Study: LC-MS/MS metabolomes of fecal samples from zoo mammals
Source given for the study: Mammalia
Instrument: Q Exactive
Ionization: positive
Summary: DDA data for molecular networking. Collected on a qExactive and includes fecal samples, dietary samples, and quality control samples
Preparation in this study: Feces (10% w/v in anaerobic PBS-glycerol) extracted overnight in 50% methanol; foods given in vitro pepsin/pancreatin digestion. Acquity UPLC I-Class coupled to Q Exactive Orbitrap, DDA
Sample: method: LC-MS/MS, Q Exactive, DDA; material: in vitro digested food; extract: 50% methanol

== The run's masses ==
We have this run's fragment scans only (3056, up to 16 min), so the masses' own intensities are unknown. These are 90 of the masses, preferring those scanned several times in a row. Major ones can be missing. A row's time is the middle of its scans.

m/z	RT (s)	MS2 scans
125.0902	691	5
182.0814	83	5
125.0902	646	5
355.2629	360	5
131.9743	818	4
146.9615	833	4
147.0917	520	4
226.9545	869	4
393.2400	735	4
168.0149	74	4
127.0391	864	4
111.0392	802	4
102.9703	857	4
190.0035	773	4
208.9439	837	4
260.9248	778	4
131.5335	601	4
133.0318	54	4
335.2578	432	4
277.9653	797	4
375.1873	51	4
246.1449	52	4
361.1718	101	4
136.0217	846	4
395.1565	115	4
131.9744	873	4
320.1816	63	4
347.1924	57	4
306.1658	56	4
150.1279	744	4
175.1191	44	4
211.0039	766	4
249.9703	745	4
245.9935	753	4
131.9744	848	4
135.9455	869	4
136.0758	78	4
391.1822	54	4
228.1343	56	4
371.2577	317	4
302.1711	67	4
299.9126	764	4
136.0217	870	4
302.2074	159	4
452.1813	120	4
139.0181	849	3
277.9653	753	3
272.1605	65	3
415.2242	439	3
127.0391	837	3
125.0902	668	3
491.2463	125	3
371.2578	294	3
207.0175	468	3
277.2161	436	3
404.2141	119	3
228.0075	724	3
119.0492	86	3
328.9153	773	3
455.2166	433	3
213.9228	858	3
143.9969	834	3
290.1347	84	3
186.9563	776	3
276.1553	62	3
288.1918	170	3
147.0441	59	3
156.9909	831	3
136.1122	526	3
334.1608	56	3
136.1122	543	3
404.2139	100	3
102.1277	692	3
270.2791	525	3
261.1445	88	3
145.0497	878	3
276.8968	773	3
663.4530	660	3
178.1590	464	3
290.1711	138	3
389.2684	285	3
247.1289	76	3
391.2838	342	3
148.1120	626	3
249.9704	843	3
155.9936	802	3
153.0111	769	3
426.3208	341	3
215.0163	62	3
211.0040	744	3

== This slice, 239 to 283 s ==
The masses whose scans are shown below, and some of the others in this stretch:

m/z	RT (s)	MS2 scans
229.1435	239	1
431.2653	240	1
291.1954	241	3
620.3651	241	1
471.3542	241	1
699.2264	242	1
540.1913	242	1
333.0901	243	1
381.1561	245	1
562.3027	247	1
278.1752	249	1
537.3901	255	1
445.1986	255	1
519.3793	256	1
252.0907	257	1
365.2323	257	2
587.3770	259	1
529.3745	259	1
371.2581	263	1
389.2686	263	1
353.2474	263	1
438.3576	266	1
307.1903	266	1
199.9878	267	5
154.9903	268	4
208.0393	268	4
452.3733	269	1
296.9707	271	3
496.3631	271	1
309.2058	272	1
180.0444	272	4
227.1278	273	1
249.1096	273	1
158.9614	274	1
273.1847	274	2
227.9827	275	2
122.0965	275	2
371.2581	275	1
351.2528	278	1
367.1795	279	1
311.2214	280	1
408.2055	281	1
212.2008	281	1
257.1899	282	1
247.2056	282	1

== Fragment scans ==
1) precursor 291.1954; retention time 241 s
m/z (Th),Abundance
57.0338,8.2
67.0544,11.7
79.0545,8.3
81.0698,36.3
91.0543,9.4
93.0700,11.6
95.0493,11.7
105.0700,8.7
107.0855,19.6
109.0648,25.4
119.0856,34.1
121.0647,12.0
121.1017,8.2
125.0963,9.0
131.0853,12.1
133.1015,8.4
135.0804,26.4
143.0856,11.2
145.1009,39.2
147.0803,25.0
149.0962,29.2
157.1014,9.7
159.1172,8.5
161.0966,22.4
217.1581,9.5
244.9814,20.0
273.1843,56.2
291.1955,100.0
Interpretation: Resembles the [M+H-2H2O]+ spectrum of FA 18:2;O3 (m/z 293.2111); the precursor differs by -H2. That gives C18H27O3+. Treat the relationship as a lead only.
Fragment ions:
67.0544 C5H7+
79.0545 C6H7+
81.0698 C6H9+
91.0543 C7H7+
93.0700 C7H9+
95.0493 C6H7O+
105.0700 C8H9+
107.0855 C8H11+
109.0648 C7H9O+
119.0856 C9H11+
121.0647 C8H9O+
121.1017 C9H13+
125.0963 C8H13O+
131.0853 C10H11+
133.1015 C10H13+
135.0804 C9H11O+
143.0856 C11H11+
145.1009 C11H13+
147.0803 C10H11O+
149.0962 C10H13O+
157.1014 C12H13+
159.1172 C12H15+
161.0966 C11H13O+
273.1843 C18H25O2+
291.1955 C18H27O3+ (precursor)

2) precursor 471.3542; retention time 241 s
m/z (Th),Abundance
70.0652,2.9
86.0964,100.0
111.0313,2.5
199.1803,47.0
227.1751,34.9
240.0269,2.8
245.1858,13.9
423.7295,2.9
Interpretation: The ion is C24H47N4O5+. (p = 1.00).
Fragment ions:
86.0964 C5H12N+
199.1803 C11H23N2O+
227.1751 C12H23N2O2+
245.1858 C12H25N2O3+

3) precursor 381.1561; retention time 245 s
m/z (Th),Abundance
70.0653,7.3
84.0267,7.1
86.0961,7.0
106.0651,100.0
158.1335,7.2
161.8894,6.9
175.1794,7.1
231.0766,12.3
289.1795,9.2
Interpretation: By mass alone: 106.0651 C7H8N+, 86.0961 C5H12N+, 70.0653 C4H8N+. No confident formula. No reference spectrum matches.

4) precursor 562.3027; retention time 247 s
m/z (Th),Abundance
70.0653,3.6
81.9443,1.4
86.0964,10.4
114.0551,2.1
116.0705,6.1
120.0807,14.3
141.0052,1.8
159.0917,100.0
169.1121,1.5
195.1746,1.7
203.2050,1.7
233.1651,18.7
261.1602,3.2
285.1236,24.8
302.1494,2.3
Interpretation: The ion is C31H40N5O5+. (p = 1.00).
Fragment ions:
86.0964 C5H12N+
116.0705 C5H10NO2+
120.0807 C8H10N+
159.0917 C10H11N2+
233.1651 C14H21N2O+
285.1236 C16H17N2O3+

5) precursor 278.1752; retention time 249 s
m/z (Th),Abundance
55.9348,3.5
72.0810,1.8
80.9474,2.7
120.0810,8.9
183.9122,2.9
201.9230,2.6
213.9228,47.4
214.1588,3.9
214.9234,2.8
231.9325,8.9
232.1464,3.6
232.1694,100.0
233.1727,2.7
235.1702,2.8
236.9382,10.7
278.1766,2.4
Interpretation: Likely formula C16H23NO3 ([M+H]+, ion C16H24NO3+). (p = 0.98). Likely class: Carboxylic acids and derivatives.
Fragment ions:
120.0810 C8H10N+
232.1694 C15H22NO+
278.1766 C16H24NO3+ (precursor)

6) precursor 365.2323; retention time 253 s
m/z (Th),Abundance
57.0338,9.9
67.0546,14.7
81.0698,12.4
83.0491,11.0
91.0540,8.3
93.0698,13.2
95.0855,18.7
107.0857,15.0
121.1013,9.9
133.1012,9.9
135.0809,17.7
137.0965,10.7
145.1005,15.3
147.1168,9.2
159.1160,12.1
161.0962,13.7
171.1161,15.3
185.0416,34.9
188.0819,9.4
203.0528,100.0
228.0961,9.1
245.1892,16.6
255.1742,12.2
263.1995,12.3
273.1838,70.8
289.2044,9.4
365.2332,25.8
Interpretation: Tentative composition C21H33O5+. (p = 0.78).
Fragment ions:
57.0338 C3H5O+
67.0546 C5H7+
81.0698 C6H9+
83.0491 C5H7O+
91.0540 C7H7+
93.0698 C7H9+
95.0855 C7H11+
107.0857 C8H11+
121.1013 C9H13+
133.1012 C10H13+
135.0809 C9H11O+
137.0965 C9H13O+
145.1005 C11H13+
147.1168 C11H15+
159.1160 C12H15+
161.0962 C11H13O+
171.1161 C13H15+
245.1892 C17H25O+
255.1742 C18H23O+
263.1995 C17H27O2+
365.2332 C21H33O5+ (precursor)

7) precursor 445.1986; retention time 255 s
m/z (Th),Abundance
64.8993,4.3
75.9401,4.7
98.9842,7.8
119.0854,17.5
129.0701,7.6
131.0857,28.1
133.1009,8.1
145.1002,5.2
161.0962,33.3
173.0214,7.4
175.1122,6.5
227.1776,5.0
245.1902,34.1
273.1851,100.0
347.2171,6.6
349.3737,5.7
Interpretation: Tentative formulas, best first: C21H34O8P+ 0.75; C26H30NaO5+ 0.22. If right, neutral C21H33O8P, [M+H]+. If C21H34O8P+: assigned ions: 273.1851 C18H25O2+, 245.1902 C17H25O+, 175.1122 C12H15O+, 173.0214 C3H10O6P+, 161.0962 C11H13O+, 145.1002 C11H13+, 133.1009 C10H13+, 131.0857 C10H11+, 129.0701 C10H9+, 119.0854 C9H11+, 98.9842 H4O4P+. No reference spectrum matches.

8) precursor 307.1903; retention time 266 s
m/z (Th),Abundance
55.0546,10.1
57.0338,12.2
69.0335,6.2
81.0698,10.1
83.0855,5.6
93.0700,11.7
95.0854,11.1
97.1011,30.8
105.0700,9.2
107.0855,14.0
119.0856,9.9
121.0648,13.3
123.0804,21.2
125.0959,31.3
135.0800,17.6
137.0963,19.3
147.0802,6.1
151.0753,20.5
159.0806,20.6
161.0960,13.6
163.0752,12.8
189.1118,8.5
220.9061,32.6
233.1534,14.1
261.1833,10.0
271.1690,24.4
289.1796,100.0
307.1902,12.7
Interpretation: Tentatively the lipid FA 18:5;O2 (C18H26O4, [M+H]+). (p = 0.55).
Fragment ions:
55.0546 C4H7+
57.0338 C3H5O+
69.0335 C4H5O+
81.0698 C6H9+
83.0855 C6H11+
93.0700 C7H9+
95.0854 C7H11+
97.1011 C7H13+
105.0700 C8H9+
107.0855 C8H11+
119.0856 C9H11+
121.0648 C8H9O+
123.0804 C8H11O+
125.0959 C8H13O+
135.0800 C9H11O+
137.0963 C9H13O+
147.0802 C10H11O+
151.0753 C9H11O2+
159.0806 C11H11O+
161.0960 C11H13O+
163.0752 C10H11O2+
189.1118 C9H17O4+
233.1534 C15H21O2+
271.1690 C18H23O2+
289.1796 C18H25O3+
307.1902 C18H27O4+ (precursor)

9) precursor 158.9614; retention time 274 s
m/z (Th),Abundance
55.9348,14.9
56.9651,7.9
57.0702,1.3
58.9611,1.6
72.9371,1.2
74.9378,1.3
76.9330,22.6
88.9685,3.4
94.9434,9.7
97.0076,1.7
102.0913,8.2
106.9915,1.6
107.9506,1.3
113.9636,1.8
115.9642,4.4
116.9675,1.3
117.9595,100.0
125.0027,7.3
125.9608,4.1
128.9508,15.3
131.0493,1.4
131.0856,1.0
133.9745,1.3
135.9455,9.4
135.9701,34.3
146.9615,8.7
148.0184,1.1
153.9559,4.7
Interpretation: Likely salt cluster ion. (p = 0.80)

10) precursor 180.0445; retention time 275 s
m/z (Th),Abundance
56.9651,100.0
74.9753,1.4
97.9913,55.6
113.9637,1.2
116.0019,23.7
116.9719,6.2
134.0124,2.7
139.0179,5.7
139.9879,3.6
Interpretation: Probably not a sample metabolite as such: calcium adduct ion, CaC6H10N3O+. (p = 0.94)

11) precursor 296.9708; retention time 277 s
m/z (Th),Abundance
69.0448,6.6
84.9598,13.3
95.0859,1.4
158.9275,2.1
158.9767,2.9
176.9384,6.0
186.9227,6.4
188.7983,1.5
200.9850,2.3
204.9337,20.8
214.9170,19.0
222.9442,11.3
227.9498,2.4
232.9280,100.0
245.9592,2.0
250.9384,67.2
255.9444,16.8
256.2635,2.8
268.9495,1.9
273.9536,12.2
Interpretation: Likely inorganic or metal-containing ion. (p = 0.80)

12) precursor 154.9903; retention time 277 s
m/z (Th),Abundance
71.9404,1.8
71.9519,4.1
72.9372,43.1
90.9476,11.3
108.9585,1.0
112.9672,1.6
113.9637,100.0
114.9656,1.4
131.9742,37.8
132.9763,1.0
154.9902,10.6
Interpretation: Likely inorganic or metal-containing ion. (p = 0.80)

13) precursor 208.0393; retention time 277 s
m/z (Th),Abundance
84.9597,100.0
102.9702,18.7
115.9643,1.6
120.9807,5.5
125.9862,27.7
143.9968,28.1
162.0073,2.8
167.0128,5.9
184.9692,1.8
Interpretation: Probably not a sample metabolite as such: calcium adduct ion, CaC7H10N3O2+. (p = 0.80)

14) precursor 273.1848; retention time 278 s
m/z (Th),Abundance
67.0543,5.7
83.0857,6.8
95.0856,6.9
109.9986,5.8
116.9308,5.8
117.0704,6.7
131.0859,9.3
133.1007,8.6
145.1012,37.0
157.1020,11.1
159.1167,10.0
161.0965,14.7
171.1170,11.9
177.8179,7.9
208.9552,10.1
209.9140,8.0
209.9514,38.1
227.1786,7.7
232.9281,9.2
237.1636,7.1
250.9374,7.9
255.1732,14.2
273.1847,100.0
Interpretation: Tentative composition C18H25O2+. (p = 0.87).
Fragment ions:
67.0543 C5H7+
83.0857 C6H11+
95.0856 C7H11+
117.0704 C9H9+
131.0859 C10H11+
133.1007 C10H13+
145.1012 C11H13+
157.1020 C12H13+
159.1167 C12H15+
161.0965 C11H13O+
171.1170 C13H15+
227.1786 C17H23+
237.1636 C18H21+
273.1847 C18H25O2+ (precursor)

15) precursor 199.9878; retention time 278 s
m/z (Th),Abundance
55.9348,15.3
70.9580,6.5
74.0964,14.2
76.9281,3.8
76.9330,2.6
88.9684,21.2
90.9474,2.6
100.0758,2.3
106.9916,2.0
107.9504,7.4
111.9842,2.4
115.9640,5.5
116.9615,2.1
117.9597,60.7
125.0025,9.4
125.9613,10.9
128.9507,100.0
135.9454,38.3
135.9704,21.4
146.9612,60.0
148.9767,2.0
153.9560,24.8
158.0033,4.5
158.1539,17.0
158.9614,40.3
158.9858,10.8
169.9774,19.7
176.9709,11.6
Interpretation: Likely inorganic or metal-containing ion. (p = 0.80)

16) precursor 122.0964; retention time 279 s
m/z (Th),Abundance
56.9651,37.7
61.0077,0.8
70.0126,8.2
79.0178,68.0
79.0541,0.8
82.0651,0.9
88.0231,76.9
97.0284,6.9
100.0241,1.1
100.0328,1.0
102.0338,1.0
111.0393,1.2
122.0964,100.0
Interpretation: Tentative composition C8H12N+. This spectrum alone may not be enough to confirm it. Some main peaks are unassigned, so the spectrum may be mixed.

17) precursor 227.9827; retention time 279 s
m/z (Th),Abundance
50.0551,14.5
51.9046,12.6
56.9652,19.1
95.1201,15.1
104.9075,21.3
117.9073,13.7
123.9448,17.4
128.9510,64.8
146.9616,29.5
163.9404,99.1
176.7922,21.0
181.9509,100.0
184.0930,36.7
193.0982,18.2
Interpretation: Likely inorganic or metal-containing ion. (p = 0.80)

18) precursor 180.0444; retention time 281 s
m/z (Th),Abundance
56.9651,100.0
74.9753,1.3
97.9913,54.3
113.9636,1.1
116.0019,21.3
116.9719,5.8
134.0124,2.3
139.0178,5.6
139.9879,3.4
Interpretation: Probably not a sample metabolite as such: calcium adduct ion, CaC6H10N3O+. (p = 0.94)

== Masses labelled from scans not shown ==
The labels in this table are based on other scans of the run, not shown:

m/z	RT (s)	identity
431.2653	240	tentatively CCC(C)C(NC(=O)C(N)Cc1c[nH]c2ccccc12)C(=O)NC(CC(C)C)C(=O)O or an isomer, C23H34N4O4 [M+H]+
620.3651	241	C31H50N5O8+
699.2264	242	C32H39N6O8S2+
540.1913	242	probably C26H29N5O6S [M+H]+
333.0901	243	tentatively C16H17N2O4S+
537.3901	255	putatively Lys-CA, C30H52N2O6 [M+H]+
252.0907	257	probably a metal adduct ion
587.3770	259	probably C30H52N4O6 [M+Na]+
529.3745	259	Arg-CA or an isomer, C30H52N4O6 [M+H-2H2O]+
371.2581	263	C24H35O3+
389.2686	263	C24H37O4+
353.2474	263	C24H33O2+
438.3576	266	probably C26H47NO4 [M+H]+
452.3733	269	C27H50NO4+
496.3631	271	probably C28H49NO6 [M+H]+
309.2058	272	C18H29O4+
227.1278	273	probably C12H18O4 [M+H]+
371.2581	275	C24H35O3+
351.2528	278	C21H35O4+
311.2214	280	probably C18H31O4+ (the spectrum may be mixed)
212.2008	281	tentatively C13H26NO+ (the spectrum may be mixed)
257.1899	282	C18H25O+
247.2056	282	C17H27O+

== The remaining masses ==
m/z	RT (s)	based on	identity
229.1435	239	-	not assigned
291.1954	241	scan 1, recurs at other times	C18H27O3+ (perhaps background, or a peak's tail)
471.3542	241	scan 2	C24H47N4O5+
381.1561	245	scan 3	not assigned
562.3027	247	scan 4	C31H40N5O5+
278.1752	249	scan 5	probably C16H23NO3 [M+H]+
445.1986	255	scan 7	not assigned
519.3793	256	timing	probably [M+H-H2O]+ of the molecule that gives 537.3901 (putatively Lys-CA)
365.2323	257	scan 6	tentatively C21H33O5+
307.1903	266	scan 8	tentatively FA 18:5;O2, C18H26O4 [M+H]+
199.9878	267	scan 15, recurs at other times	probably an inorganic or metal-containing ion (perhaps background, or a peak's tail)
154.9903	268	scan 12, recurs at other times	probably an inorganic or metal-containing ion (perhaps background, or a peak's tail)
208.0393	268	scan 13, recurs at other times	probably a calcium adduct ion (perhaps background, or a peak's tail)
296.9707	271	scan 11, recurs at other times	probably an inorganic or metal-containing ion (perhaps background, or a peak's tail)
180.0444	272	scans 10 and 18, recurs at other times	probably a calcium adduct ion (perhaps background, or a peak's tail)
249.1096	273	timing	probably [M+Na]+ of the molecule that gives 227.1278 (C12H18O4)
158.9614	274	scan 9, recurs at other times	probably a salt cluster ion (perhaps background, or a peak's tail)
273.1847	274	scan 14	tentatively C18H25O2+
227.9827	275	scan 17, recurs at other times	probably an inorganic or metal-containing ion (perhaps background, or a peak's tail)
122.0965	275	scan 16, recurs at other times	tentatively C8H12N+ (the spectrum may be mixed) (perhaps background, or a peak's tail)
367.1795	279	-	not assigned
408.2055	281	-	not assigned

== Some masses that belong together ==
- At 255 s, 2 masses probably come from one molecule, putatively Lys-CA (C30H52N2O6): 537.3901 [M+H]+ and 519.3793 [M+H-H2O]+.
- At 273 s, 2 masses probably come from one molecule, C12H18O4: 227.1278 [M+H]+ and 249.1096 [M+Na]+.